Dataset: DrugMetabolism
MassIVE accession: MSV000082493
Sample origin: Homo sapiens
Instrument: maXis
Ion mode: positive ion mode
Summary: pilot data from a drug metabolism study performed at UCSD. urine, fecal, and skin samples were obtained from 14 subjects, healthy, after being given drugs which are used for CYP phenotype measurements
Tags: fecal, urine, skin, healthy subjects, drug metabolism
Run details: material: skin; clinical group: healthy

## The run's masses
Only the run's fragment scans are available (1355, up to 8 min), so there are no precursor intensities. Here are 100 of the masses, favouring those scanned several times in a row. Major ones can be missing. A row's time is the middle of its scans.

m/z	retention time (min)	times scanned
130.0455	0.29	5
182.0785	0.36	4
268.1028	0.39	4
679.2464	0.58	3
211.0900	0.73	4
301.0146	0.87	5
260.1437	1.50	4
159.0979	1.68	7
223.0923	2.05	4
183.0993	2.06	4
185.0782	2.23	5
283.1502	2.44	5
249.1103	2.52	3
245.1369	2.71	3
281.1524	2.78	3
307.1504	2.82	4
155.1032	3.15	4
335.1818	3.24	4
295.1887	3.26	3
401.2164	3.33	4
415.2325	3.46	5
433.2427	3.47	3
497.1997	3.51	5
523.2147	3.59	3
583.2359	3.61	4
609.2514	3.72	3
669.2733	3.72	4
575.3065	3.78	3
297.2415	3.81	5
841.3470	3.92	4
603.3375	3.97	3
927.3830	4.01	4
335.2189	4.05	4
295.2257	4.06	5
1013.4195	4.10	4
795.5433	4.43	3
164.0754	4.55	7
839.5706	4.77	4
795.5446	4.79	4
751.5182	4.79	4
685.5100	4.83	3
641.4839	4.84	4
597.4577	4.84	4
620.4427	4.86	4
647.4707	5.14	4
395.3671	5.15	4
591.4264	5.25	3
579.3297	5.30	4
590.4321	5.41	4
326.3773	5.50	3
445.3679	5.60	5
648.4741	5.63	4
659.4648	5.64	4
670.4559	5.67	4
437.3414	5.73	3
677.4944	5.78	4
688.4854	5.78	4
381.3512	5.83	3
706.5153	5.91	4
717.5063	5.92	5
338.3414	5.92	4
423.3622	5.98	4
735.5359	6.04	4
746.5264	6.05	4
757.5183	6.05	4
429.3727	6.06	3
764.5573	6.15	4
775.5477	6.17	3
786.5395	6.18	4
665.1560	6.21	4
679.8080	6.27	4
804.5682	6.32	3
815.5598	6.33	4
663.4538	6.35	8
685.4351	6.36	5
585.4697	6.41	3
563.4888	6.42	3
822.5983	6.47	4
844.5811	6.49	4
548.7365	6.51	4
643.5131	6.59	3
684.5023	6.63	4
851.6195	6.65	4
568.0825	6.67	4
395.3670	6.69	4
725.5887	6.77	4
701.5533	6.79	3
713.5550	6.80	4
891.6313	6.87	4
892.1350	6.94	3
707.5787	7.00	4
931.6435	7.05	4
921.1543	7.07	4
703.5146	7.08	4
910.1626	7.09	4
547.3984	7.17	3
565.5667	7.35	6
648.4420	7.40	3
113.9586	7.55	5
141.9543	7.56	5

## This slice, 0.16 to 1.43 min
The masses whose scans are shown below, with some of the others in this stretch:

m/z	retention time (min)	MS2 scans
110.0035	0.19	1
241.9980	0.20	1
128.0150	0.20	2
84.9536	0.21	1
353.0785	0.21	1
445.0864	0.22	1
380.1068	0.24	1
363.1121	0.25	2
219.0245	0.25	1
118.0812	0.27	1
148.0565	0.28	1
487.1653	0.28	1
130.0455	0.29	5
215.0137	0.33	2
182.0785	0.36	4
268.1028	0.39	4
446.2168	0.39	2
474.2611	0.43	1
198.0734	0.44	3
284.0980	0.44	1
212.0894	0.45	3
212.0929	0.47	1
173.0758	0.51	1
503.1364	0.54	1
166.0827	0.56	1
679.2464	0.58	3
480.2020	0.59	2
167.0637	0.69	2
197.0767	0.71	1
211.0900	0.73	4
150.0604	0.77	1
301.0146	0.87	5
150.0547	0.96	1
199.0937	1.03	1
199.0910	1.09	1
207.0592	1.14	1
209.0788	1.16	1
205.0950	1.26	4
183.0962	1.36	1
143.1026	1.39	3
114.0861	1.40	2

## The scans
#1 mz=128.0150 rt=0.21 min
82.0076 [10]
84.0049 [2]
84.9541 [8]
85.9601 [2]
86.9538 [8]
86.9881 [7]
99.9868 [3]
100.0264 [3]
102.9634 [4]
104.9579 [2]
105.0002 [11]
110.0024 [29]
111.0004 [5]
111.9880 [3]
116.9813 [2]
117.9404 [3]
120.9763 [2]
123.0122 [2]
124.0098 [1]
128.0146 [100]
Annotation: Composition C5H6NOS+; not identified further. A better scan would help confirm this.

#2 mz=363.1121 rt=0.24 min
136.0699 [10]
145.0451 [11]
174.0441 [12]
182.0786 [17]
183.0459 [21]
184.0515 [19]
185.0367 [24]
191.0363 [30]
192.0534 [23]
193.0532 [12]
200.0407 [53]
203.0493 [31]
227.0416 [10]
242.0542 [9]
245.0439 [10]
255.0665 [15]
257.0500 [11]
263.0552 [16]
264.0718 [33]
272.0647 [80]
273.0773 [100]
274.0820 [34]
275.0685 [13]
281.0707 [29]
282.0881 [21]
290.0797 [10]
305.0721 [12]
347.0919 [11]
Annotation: Precursor loses C6H12O6 to 183.0459. Formula candidates: C16H19N4O4S+ 0.34.

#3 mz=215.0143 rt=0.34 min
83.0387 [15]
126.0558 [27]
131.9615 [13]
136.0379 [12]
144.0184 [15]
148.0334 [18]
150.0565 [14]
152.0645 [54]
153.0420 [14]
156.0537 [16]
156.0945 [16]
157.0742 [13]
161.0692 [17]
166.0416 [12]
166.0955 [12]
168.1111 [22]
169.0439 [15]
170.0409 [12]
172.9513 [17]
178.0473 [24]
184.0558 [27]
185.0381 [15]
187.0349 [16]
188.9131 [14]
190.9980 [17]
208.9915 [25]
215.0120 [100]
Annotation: Composition C6H8NaO7+; not identified further. Another ion of the same compound would help confirm this.

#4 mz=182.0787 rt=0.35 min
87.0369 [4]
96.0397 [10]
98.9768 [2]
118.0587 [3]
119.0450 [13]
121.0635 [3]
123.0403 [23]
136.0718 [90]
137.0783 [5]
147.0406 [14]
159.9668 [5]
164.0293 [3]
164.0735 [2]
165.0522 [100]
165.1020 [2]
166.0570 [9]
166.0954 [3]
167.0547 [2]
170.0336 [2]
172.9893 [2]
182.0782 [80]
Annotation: Best ion formula, uncertain: C7H13NNaO3+. A better scan would help confirm this. Estimated probability 0.76.
Peaks:
- 182.0782: C7H13NNaO3+ precursor
- 165.0522: C7H10NaO3+ (loss of NH3)
- 136.0718: C6H11NNaO+ (loss of CH2O2)
- 123.0403: C5H8NaO2+ (loss of C2H5NO)
- 119.0450: C6H8NaO+ (loss of CH5NO2)

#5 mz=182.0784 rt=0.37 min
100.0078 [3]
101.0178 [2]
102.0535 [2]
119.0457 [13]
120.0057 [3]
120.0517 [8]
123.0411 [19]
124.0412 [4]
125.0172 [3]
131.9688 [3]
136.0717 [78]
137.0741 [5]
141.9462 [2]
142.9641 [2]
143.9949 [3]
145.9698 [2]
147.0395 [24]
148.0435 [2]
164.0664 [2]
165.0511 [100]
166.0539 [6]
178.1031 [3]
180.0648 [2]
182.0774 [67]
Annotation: Best ion formula, uncertain: C7H13NNaO3+. A better scan would help confirm this. Estimated probability 0.75.
Peaks:
- 182.0774: C7H13NNaO3+ precursor
- 165.0511: C7H10NaO3+ (loss of NH3)
- 136.0717: C6H11NNaO+ (loss of CH2O2)
- 123.0411: C5H8NaO2+ (loss of C2H5NO)
- 119.0457: C6H8NaO+ (loss of CH5NO2)

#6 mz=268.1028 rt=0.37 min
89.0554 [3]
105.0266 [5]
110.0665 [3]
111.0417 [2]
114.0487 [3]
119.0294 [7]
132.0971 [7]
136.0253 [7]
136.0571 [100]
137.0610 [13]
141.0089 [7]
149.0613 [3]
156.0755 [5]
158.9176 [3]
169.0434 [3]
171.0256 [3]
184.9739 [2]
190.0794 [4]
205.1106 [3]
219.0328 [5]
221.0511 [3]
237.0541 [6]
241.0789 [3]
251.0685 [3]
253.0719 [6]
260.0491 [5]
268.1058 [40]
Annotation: C10H14N5O4+; most likely C10H13N5O4 as [M+H]+. No structure assigned. A better scan would help confirm this. Estimated probability 0.87.
Chance of each structure for C10H13N5O4 [M+H]+:
- 0.18 Adenosine, Nc1ncnc2c1ncn2C1OC(CO)C(O)C1O
- 0.07 2-(6-aminopurin-9-yl)-5-methoxyoxolane-3,4-diol, COC1OC(n2cnc3c(N)ncnc32)C(O)C1O
- 0.03 2-(hydroxymethyl)-5-(2-imino-1H-purin-9-yl)oxolane-3,4-diol, N=c1nc2c(c[nH]1)ncn2C1OC(CO)C(O)C1O
- 0.72 something else
Peaks:
- 268.1058: C10H14N5O4+ precursor
- 190.0794: C6H12N3O4+ (loss of C4H2N2)
- 156.0755: C6H10N3O2+

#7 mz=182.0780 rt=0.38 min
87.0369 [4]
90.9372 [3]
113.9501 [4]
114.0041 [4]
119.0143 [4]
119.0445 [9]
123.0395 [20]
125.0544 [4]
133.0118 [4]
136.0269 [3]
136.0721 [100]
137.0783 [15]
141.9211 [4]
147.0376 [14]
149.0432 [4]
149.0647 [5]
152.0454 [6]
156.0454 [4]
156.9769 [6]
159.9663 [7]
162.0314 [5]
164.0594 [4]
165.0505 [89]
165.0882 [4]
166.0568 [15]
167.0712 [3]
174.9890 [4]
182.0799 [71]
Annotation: Best ion formula, uncertain: C7H13NNaO3+. A better scan would help confirm this. Estimated probability 0.81.
Peaks:
- 182.0799: C7H13NNaO3+ precursor
- 165.0505: C7H10NaO3+ (loss of NH3)
- 136.0721: C6H11NNaO+ (loss of CH2O2)
- 123.0395: C5H8NaO2+ (loss of C2H5NO)
- 119.0445: C6H8NaO+ (loss of CH5NO2)

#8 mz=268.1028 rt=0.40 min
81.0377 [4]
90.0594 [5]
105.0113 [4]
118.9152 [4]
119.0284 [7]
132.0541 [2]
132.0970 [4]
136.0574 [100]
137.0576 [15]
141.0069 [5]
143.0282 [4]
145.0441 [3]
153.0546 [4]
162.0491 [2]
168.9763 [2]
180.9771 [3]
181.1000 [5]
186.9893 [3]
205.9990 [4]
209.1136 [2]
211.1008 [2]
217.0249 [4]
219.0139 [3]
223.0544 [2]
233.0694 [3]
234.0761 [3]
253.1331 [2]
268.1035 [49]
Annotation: C10H14N5O4+; most likely C10H13N5O4 as [M+H]+. No structure assigned. A better scan would help confirm this. Estimated probability 0.87.
Chance of each structure for C10H13N5O4 [M+H]+:
- 0.18 Adenosine, Nc1ncnc2c1ncn2C1OC(CO)C(O)C1O
- 0.07 2-(6-aminopurin-9-yl)-5-methoxyoxolane-3,4-diol, COC1OC(n2cnc3c(N)ncnc32)C(O)C1O
- 0.03 2-(hydroxymethyl)-5-(2-imino-1H-purin-9-yl)oxolane-3,4-diol, N=c1nc2c(c[nH]1)ncn2C1OC(CO)C(O)C1O
- 0.72 something else

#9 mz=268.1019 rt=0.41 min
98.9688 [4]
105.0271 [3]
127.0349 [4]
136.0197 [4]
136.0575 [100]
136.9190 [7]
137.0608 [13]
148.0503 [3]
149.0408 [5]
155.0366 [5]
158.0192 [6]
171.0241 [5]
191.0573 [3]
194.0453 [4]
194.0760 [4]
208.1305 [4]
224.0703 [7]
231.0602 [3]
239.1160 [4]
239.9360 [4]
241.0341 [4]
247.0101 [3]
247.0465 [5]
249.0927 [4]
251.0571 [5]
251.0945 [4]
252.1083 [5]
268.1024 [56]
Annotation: Tentatively Adenosine, Nc1ncnc2c1ncn2C1OC(CO)C(O)C1O or a related isomer (C10H13N5O4, [M+H]+). A better scan would help confirm this. Estimated probability 0.52.
Chance of each structure for C10H13N5O4 [M+H]+:
- 0.21 Adenosine, Nc1ncnc2c1ncn2C1OC(CO)C(O)C1O
- 0.05 2-(6-aminopurin-9-yl)-5-methoxyoxolane-3,4-diol, COC1OC(n2cnc3c(N)ncnc32)C(O)C1O
- 0.74 something else
Peaks:
- 268.1024: C10H14N5O4+ precursor
- 158.0192: C4H4N3O4+

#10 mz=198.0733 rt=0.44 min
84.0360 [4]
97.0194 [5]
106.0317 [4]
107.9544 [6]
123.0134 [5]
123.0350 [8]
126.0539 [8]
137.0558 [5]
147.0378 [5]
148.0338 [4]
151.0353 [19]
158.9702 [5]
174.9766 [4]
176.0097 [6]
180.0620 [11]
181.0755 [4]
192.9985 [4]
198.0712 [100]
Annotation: Best ion formula, uncertain: C7H13NNaO4+. A better scan would help confirm this.

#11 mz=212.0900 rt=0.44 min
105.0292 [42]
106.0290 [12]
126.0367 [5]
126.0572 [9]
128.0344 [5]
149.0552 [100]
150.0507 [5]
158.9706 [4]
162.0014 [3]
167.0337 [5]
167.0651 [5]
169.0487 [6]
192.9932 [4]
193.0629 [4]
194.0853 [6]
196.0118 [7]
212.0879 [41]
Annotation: C10H14NO4+; most likely C10H10O4 as [M+NH4]+. No structure assigned. Much of the strong signal is not assigned to this ion.

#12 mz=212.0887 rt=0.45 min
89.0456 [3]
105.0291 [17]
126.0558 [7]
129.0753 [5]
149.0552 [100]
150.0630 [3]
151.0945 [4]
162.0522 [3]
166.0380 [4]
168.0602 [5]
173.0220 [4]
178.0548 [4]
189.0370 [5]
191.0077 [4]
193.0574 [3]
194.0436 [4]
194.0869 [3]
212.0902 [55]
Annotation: C10H14NO4+; most likely C10H10O4 as [M+NH4]+. No structure assigned. Much of the strong signal is not assigned to this ion.

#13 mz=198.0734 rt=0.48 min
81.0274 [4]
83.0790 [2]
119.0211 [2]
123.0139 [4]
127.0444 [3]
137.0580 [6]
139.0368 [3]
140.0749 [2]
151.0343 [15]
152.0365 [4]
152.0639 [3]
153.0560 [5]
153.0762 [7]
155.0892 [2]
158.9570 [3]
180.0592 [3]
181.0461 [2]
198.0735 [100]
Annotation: Best ion formula, uncertain: C7H13NNaO4+. A better scan would help confirm this.

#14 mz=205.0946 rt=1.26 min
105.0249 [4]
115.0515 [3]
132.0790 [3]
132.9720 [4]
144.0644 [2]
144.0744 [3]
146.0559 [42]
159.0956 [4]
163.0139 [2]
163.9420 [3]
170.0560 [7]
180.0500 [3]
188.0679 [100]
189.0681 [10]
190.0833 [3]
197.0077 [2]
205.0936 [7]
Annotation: [M+H]+ of C11H12N2O2; best candidate, uncertain: Tryptophan, NC(Cc1c[nH]c2ccccc12)C(=O)O. A better scan would help confirm this. Estimated probability 0.59.
Chance of each structure for C11H12N2O2 [M+H]+:
- 0.59 Tryptophan, NC(Cc1c[nH]c2ccccc12)C(=O)O
- 0.41 something else
Peaks:
- 188.0679: C11H10NO2+ (loss of NH3)

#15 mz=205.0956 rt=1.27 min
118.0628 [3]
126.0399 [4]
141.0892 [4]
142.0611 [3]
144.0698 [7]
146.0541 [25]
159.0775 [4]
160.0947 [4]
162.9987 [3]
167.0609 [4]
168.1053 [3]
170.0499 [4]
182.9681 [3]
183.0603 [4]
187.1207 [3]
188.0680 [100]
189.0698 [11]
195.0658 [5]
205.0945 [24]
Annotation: [M+H]+ of C11H12N2O2; best candidate, uncertain: Tryptophan, NC(Cc1c[nH]c2ccccc12)C(=O)O. A better scan would help confirm this. Estimated probability 0.70.
Chance of each structure for C11H12N2O2 [M+H]+:
- 0.70 Tryptophan, NC(Cc1c[nH]c2ccccc12)C(=O)O
- 0.30 something else
Peaks:
- 205.0945: C11H13N2O2+ precursor
- 188.0680: C11H10NO2+ (loss of NH3)

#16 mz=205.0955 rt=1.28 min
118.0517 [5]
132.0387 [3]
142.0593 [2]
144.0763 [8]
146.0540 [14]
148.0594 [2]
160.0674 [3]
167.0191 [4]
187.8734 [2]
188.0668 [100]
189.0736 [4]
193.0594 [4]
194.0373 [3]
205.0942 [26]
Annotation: Composition C11H13N2O2+; not identified further. A better scan would help confirm this.

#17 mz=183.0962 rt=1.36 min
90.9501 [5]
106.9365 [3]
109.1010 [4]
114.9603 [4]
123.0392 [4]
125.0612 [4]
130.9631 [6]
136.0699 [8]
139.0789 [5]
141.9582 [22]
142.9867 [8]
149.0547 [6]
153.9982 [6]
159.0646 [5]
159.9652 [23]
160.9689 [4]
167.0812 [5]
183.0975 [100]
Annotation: Reads as inorganic or metal-containing ion. A better scan would help confirm this. Estimated probability 0.74.

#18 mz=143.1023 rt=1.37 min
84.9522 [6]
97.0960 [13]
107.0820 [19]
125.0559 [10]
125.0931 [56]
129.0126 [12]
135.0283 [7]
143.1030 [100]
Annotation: Precursor loses 2 H2O to 107.0820, CH2O2 to 97.0960.

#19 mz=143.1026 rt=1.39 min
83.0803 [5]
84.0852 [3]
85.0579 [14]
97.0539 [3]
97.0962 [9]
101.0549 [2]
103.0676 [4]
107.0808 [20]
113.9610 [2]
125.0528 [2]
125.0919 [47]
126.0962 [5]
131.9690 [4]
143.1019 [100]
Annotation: Precursor loses H2O to 125.0919, 2 H2O to 107.0808, CH2O2 to 97.0962, C2H4O2 to 83.0803.

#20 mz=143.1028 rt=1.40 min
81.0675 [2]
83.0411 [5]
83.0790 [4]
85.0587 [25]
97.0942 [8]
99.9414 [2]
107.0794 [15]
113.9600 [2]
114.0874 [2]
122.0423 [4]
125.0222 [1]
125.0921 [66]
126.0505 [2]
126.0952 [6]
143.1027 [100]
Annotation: Best ion formula, uncertain: C6H16NaO2+. Another ion of the same compound would help confirm this. Estimated probability 0.76.
Peaks:
- 143.1027: C6H16NaO2+ precursor
- 125.0921: C6H14NaO+ (loss of H2O)

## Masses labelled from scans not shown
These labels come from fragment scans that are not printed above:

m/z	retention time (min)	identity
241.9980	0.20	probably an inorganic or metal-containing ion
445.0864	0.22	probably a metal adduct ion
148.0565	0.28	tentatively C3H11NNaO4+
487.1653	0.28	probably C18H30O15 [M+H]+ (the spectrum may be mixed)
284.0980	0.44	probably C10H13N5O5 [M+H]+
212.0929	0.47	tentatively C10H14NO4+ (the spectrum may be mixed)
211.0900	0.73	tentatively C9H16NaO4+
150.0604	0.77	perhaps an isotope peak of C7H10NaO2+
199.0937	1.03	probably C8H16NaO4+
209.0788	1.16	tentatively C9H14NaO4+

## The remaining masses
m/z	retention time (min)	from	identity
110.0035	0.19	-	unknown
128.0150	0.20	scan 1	probably C5H6NOS+
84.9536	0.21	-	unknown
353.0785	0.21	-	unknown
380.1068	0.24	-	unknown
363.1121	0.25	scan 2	unknown
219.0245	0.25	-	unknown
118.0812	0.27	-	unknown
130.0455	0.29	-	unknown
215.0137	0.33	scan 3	probably C6H8NaO7+
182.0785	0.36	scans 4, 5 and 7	tentatively C7H13NNaO3+
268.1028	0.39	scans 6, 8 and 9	tentatively Adenosine or an isomer, C10H13N5O4 [M+H]+
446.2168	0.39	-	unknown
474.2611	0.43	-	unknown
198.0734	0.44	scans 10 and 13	tentatively C7H13NNaO4+
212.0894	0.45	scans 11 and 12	probably C10H10O4 [M+NH4]+ (the spectrum may be mixed)
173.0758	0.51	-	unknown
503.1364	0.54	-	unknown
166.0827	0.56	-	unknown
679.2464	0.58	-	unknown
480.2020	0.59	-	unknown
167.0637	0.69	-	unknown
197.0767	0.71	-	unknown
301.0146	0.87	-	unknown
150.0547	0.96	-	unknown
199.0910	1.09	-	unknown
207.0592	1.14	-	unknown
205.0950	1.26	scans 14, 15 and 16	tentatively Tryptophan, C11H12N2O2 [M+H]+
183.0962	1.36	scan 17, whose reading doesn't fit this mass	unknown
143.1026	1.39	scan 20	tentatively C6H16NaO2+
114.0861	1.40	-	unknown